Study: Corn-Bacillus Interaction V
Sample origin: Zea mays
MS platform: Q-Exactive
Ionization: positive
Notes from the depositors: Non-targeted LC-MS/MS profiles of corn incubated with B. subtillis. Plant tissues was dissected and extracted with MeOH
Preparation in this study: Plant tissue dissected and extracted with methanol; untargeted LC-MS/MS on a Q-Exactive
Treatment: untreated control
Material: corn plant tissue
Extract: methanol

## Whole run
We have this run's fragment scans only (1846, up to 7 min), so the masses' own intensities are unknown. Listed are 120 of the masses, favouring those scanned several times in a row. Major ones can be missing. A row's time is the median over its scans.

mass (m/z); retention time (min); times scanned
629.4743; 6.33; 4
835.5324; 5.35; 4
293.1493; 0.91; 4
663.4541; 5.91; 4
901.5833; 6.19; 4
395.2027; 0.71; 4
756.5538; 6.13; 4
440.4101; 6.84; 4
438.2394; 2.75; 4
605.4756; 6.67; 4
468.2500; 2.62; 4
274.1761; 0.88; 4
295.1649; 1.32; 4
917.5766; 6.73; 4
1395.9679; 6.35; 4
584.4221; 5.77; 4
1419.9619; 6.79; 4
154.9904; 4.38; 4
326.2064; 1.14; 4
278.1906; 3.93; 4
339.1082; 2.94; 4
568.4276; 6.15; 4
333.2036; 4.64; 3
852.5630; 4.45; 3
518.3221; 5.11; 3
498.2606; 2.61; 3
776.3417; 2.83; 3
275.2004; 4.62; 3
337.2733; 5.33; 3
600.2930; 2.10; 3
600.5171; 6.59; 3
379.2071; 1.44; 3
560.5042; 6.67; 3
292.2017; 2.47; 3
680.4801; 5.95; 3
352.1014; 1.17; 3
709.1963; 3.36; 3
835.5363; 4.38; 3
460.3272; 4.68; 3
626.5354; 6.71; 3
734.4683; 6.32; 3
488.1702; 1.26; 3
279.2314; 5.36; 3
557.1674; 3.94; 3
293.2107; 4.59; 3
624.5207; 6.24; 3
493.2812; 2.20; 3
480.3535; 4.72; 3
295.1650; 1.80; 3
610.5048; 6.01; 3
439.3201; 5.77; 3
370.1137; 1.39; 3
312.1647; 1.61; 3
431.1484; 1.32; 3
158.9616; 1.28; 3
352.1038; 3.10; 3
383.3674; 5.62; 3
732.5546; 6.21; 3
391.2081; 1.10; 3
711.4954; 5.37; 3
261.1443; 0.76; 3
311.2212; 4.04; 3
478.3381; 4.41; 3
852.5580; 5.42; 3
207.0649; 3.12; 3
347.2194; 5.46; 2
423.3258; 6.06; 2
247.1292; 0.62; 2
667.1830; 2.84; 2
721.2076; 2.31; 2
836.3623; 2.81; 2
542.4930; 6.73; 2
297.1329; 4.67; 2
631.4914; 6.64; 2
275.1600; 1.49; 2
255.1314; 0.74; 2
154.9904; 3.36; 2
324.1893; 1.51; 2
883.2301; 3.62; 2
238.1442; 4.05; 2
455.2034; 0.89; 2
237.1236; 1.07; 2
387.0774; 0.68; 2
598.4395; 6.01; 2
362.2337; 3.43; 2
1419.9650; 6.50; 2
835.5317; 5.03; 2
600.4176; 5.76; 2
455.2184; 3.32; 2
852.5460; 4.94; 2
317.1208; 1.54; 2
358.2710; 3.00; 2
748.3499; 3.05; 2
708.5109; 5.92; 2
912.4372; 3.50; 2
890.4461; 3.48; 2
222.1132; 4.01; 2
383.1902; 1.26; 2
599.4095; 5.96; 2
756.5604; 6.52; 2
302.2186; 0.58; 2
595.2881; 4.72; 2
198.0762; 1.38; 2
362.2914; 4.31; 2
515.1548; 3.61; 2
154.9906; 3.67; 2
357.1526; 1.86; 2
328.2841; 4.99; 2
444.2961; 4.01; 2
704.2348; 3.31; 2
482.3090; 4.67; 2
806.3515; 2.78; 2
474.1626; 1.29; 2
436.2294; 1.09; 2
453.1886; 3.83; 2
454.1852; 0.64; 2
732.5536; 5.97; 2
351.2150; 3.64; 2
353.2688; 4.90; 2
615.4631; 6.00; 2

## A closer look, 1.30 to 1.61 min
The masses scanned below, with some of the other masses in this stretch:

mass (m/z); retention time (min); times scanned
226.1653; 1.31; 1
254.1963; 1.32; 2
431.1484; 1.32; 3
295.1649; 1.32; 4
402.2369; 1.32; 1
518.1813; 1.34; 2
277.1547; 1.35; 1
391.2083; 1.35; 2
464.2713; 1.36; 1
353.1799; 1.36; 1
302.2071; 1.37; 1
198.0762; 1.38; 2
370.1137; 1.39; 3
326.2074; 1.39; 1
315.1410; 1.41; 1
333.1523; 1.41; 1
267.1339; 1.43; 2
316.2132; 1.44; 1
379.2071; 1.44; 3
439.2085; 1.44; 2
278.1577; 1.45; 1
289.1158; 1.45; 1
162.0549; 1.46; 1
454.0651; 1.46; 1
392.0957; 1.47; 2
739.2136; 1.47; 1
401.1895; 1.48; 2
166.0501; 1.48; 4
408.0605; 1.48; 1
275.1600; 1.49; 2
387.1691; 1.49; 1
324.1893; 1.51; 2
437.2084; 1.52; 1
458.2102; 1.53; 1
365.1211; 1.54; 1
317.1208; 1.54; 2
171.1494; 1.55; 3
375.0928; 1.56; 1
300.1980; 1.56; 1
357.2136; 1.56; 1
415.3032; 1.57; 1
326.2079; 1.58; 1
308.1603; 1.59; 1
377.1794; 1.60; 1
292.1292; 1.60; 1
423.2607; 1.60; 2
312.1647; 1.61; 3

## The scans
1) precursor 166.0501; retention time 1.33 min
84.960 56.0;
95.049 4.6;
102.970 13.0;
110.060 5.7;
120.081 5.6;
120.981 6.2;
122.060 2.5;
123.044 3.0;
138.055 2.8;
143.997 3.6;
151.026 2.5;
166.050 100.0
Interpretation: Probably not a sample metabolite as such: calcium adduct ion, CaC2H12N3O3+.

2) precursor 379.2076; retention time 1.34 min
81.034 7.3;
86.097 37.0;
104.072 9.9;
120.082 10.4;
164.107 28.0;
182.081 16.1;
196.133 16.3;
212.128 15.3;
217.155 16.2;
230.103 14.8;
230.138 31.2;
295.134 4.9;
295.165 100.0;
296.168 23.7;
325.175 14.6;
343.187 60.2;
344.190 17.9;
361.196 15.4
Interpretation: Ion formula probably C16H31N2O8+.
Peak assignments:
- 81.034 = C5H5O+
- 86.097 = C5H12N+
- 164.107 = C10H14NO+
- 182.081 = C9H12NO3+
- 196.133 = C11H18NO2+
- 212.128 = C11H18NO3+
- 217.155 = C10H21N2O3+
- 230.103 = C10H16NO5+
- 230.138 = C11H20NO4+
- 295.165 = C15H23N2O4+
- 325.175 = C16H25N2O5+
- 343.187 = C16H27N2O6+
- 361.196 = C16H29N2O7+

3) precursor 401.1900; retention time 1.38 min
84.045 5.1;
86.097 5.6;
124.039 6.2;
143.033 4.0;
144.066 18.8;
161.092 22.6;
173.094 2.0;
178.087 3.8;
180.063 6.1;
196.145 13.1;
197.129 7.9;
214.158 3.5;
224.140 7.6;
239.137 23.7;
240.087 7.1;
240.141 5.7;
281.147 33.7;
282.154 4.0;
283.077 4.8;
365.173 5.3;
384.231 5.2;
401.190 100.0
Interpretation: Precursor loses C6H10O5 to 239.137. Fragments with one fitting formula: 144.066 C6H10NO3+, 86.097 C5H12N+, 84.045 C4H6NO+. Formula: undetermined. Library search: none.

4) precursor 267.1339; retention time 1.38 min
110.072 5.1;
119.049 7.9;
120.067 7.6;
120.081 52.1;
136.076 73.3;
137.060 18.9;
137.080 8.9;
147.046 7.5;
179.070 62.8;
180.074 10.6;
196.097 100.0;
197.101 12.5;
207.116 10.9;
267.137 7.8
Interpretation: Ion C13H19N2O4+, likely [M+H]+ of C13H18N2O4; structure open.
Peak assignments:
- 119.049 = C8H7O+
- 120.081 = C8H10N+
- 136.076 = C8H10NO+
- 137.060 = C8H9O2+
- 179.070 = C10H11O3+
- 196.097 = C10H14NO3+
- 267.137 = C13H19N2O4+ precursor

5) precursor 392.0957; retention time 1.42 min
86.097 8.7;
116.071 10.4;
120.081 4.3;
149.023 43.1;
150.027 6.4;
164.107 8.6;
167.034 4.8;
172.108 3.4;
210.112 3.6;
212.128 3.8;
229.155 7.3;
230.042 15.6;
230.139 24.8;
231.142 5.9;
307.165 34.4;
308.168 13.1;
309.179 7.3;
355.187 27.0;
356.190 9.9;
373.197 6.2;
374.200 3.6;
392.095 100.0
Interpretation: Ion formula C16H19NNaO9+; adduct and structure open. This ion alone may not settle the call.

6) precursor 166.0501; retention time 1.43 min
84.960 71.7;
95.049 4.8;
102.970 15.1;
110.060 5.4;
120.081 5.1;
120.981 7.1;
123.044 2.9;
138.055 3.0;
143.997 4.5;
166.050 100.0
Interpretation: Probably not a sample metabolite as such: calcium adduct ion, CaC2H12N3O3+.

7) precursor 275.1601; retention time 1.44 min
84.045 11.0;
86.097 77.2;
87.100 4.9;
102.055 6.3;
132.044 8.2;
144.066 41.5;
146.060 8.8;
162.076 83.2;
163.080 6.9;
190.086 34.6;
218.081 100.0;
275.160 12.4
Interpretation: Ion C12H23N2O5+, likely [M+H]+ of C12H22N2O5; structure open. Class: Carboxylic acids and derivatives.
Peak assignments:
- 84.045 = C4H6NO+
- 86.097 = C5H12N+
- 102.055 = C4H8NO2+
- 132.044 = C8H6NO+
- 144.066 = C6H10NO3+
- 146.060 = C9H8NO+
- 162.076 = C6H12NO4+
- 190.086 = C11H12NO2+
- 275.160 = C12H23N2O5+ precursor

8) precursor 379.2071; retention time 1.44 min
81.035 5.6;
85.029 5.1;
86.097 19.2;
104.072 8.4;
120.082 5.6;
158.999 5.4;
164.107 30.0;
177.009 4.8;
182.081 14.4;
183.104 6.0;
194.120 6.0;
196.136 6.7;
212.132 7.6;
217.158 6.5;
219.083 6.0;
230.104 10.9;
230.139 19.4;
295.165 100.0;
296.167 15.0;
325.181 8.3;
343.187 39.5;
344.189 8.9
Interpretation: Precursor loses 2 H2O to 343.187. Fragments with one fitting formula: 104.072 C4H10NO2+, 86.097 C5H12N+, 85.029 C4H5O2+, 81.035 C5H5O+. Formula: undetermined. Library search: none.

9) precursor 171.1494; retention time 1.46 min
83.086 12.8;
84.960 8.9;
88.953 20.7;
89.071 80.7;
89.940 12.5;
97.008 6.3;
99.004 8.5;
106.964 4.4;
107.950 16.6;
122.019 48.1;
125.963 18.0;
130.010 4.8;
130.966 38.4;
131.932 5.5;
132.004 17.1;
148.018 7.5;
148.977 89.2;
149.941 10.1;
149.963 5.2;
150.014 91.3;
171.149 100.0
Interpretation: Ion formula probably C9H19N2O+. A better scan would help confirm this. Much of the strong signal is not assigned to this ion.

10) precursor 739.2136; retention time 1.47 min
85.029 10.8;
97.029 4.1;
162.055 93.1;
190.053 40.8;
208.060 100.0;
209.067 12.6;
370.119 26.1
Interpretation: Ion formula C32H39N2O18+; adduct and structure open. Class: Indoles and derivatives.
Peak assignments:
- 85.029 = C4H5O2+
- 97.029 = C5H5O2+
- 162.055 = C9H8NO2+
- 208.060 = C10H10NO4+

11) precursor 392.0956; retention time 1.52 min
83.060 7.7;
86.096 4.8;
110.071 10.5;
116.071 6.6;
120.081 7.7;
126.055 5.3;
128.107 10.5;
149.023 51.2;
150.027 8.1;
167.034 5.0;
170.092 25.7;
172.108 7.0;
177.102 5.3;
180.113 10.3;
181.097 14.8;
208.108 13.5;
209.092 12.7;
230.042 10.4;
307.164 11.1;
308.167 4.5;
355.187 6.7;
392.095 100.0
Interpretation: Ion C16H19NNaO9+, likely [M+Na]+ of C16H19NO9; structure open. This ion alone may not settle the call.
Peak assignments:
- 86.096 = C5H12N+
- 116.071 = C5H10NO2+
- 120.081 = C8H10N+
- 126.055 = C6H8NO2+
- 128.107 = C7H14NO+
- 149.023 = C8H5O3+
- 167.034 = C8H7O4+
- 208.108 = C13H15NNa+
- 230.042 = C10H9NNaO4+
- 392.095 = C16H19NNaO9+ precursor

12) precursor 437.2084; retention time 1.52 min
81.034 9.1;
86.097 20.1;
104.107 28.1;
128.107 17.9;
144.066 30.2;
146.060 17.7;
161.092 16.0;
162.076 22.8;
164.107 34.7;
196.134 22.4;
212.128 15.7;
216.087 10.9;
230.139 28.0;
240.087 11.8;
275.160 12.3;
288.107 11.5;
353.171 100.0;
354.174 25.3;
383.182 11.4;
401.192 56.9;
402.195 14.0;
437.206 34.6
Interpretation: Fragments with one fitting formula: 144.066 C6H10NO3+, 104.107 C5H14NO+, 86.097 C5H12N+, 81.034 C5H5O+. Formula: undetermined. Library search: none.

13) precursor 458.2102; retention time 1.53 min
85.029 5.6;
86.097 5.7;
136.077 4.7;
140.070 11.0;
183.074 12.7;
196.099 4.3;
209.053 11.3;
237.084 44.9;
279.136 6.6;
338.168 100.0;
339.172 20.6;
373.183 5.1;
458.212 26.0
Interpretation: Fragments with one fitting formula: 86.097 C5H12N+, 85.029 C4H5O2+. Formula: undetermined. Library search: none.

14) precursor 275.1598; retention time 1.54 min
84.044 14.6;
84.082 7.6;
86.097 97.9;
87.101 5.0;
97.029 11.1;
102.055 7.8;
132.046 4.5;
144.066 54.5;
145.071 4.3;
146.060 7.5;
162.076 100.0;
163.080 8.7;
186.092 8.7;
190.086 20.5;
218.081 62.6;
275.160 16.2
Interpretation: Ion C12H23N2O5+, likely [M+H]+ of C12H22N2O5; structure open. Class: Carboxylic acids and derivatives.
Peak assignments:
- 84.044 = C4H6NO+
- 84.082 = C5H10N+
- 86.097 = C5H12N+
- 97.029 = C5H5O2+
- 102.055 = C4H8NO2+
- 144.066 = C6H10NO3+
- 146.060 = C9H8NO+
- 162.076 = C6H12NO4+
- 186.092 = C12H12NO+
- 190.086 = C11H12NO2+
- 275.160 = C12H23N2O5+ precursor

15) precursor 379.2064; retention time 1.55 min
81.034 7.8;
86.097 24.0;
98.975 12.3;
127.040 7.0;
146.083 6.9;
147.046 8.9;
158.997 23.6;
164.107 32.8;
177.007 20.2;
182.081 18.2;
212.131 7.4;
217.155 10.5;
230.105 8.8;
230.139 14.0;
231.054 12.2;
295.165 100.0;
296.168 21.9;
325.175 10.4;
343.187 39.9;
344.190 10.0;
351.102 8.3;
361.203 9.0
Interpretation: Precursor loses 2 H2O to 343.187, 3 H2O to 325.175, C6H10O5 to 217.155. Fragments with one fitting formula: 86.097 C5H12N+, 81.034 C5H5O+. Formula candidates: C16H31N2O8+ 0.09. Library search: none.

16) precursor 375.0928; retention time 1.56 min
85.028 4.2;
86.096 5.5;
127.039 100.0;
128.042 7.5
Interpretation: Ion C15H19O11+, likely [M+H]+ of C15H18O11; structure open.
Peak assignments:
- 85.028 = C4H5O2+
- 127.039 = C6H7O3+
Structure candidates for C15H18O11 [M+H]+, most likely first:
- Cc1occc(=O)c1OC1OC(COC(=O)CC(=O)O)C(O)C(O)C1O (in silico): 0.20
- not listed: 0.80

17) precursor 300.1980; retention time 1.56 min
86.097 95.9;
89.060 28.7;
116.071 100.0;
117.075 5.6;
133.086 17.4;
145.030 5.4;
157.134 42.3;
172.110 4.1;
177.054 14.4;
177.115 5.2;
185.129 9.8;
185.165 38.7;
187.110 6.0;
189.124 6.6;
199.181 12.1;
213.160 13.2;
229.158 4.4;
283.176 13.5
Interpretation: Fragments with one fitting formula: 116.071 C5H10NO2+, 89.060 C4H9O2+, 86.097 C5H12N+. Formula: undetermined. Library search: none.

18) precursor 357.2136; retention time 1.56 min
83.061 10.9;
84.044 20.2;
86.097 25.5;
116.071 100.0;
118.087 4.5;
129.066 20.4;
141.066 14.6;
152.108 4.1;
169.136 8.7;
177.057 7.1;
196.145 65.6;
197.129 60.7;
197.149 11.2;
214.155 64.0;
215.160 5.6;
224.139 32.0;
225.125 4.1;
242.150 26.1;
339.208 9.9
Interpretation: Ion C16H29N4O5+, likely [M+H]+ of C16H28N4O5; structure open. Class: Carboxylic acids and derivatives.
Peak assignments:
- 83.061 = C4H7N2+
- 84.044 = C4H6NO+
- 86.097 = C5H12N+
- 116.071 = C5H10NO2+
- 118.087 = C5H12NO2+
- 129.066 = C5H9N2O2+
- 141.066 = C6H9N2O2+
- 152.108 = C9H14NO+
- 196.145 = C10H18N3O+
- 197.129 = C10H17N2O2+
- 214.155 = C10H20N3O2+
- 224.139 = C11H18N3O2+
- 242.150 = C11H20N3O3+
Structure candidates for C16H28N4O5 [M+H]+, most likely first:
- Gln-Leu-Pro, CC(C)CC(NC(=O)C(N)CCC(N)=O)C(=O)N1CCCC1C(=O)O: 0.46
- Gln-Ile-Pro, CCC(C)C(NC(=O)C(N)CCC(N)=O)C(=O)N1CCCC1C(=O)O: 0.12
- not listed: 0.42

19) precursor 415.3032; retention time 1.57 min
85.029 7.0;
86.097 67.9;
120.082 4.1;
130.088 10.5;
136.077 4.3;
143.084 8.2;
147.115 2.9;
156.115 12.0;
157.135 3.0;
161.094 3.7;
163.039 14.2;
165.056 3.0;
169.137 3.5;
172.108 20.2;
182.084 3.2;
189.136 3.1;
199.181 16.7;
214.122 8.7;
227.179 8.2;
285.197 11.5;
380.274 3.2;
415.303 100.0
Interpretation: Ion C19H39N6O4+, likely [M+H]+ of C19H38N6O4; structure open. Class: Polypeptides.
Peak assignments:
- 85.029 = C4H5O2+
- 86.097 = C5H12N+
- 120.082 = C8H10N+
- 163.039 = C9H7O3+
- 172.108 = C7H14N3O2+
- 199.181 = C11H23N2O+
- 214.122 = C14H16NO+
- 415.303 = C19H39N6O4+ precursor

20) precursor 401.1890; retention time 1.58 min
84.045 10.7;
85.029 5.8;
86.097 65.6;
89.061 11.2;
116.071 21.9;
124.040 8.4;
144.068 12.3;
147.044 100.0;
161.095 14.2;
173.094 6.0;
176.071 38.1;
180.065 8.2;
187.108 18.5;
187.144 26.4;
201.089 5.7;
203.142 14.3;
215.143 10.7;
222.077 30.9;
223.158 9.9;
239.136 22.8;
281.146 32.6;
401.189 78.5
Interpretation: Precursor loses C6H10O5 to 239.136. Fragments with one fitting formula: 124.040 C6H6NO2+, 116.071 C5H10NO2+, 89.061 C4H9O2+, 86.097 C5H12N+, 85.029 C4H5O2+, 84.045 C4H6NO+. Formula: undetermined. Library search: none.

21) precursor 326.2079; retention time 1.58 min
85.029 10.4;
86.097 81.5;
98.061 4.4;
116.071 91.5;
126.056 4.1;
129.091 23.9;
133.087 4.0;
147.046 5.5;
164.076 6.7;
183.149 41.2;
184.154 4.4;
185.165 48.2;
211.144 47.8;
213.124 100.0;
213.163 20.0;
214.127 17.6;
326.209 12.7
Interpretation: [M+H]+ of C16H27N3O4; a weak lead is Ile-Pro-Pro, CCC(C)C(N)C(=O)N1CCCC1C(=O)N1CCCC1C(=O)O or something close to it. Class: Polypeptides.
Peak assignments:
- 85.029 = C4H5O2+
- 86.097 = C5H12N+
- 98.061 = C5H8NO+
- 116.071 = C5H10NO2+
- 126.056 = C6H8NO2+
- 129.091 = C7H13O2+
- 183.149 = C10H19N2O+
- 185.165 = C10H21N2O+
- 211.144 = C11H19N2O2+
- 213.124 = C10H17N2O3+
- 326.209 = C16H28N3O4+ precursor
Structure candidates for C16H27N3O4 [M+H]+, most likely first:
- Ile-Pro-Pro, CCC(C)C(N)C(=O)N1CCCC1C(=O)N1CCCC1C(=O)O: 0.13
- Leu-Pro-Pro, CC(C)CC(N)C(=O)N1CCCC1C(=O)N1CCCC1C(=O)O: 0.11
- not listed: 0.76

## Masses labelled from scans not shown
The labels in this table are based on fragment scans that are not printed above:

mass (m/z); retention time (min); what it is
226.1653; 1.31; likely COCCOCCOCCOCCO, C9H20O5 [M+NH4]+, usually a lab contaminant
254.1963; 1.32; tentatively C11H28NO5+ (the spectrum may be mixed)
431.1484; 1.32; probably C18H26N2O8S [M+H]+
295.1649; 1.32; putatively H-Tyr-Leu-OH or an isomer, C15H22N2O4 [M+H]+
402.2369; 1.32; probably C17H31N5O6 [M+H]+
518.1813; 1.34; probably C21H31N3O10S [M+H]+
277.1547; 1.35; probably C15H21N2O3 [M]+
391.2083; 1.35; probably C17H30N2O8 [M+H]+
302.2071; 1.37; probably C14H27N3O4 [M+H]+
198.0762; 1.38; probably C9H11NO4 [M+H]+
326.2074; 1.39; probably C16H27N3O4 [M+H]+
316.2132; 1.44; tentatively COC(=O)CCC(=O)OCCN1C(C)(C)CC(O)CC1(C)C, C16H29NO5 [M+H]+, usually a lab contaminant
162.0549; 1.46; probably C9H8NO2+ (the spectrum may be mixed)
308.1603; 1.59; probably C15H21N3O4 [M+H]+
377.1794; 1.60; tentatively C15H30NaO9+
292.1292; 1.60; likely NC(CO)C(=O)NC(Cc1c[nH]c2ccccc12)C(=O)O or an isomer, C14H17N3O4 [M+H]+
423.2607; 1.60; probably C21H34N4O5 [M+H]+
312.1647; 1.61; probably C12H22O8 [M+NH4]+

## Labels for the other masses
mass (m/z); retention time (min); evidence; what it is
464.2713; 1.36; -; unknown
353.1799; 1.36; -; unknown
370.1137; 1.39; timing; probably [M+H]+ of the molecule that gives 392.0957 (C16H19NO9)
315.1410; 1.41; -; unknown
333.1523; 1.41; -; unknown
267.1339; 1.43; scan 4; probably C13H18N2O4 [M+H]+
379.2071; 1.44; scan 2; tentatively C16H31N2O8+
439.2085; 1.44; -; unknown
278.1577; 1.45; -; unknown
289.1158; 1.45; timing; probably [M+Na]+ of the molecule that gives 267.1339 (C13H18N2O4)
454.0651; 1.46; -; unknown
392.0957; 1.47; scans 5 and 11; probably C16H19NO9 [M+Na]+
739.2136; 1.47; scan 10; C32H39N2O18+
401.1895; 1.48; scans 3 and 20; unknown
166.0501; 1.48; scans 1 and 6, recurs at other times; probably a calcium adduct ion (perhaps background, or a peak's tail)
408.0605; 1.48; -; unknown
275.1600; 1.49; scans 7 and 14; probably C12H22N2O5 [M+H]+
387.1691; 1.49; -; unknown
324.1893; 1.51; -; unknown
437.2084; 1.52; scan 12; unknown
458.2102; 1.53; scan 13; unknown
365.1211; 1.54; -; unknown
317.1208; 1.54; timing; probably [M+Na]+ of the molecule that gives 312.1647 (C12H22O8)
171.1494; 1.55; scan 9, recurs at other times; tentatively C9H19N2O+ (the spectrum may be mixed) (perhaps background, or a peak's tail)
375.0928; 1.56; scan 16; probably C15H18O11 [M+H]+
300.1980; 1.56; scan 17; unknown
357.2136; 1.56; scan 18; probably C16H28N4O5 [M+H]+
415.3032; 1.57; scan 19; probably C19H38N6O4 [M+H]+
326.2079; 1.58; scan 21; tentatively Ile-Pro-Pro or an isomer, C16H27N3O4 [M+H]+

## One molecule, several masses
- At 1.43 min, 2 masses probably come from one molecule, C13H18N2O4: 267.1339 [M+H]+ and 289.1158 [M+Na]+.
- At 1.47 min, 2 masses probably come from one molecule, C16H19NO9: 392.0957 [M+Na]+ and 370.1137 [M+H]+.
- At 1.61 min, 2 masses probably come from one molecule, C12H22O8: 312.1647 [M+NH4]+ and 317.1208 [M+Na]+.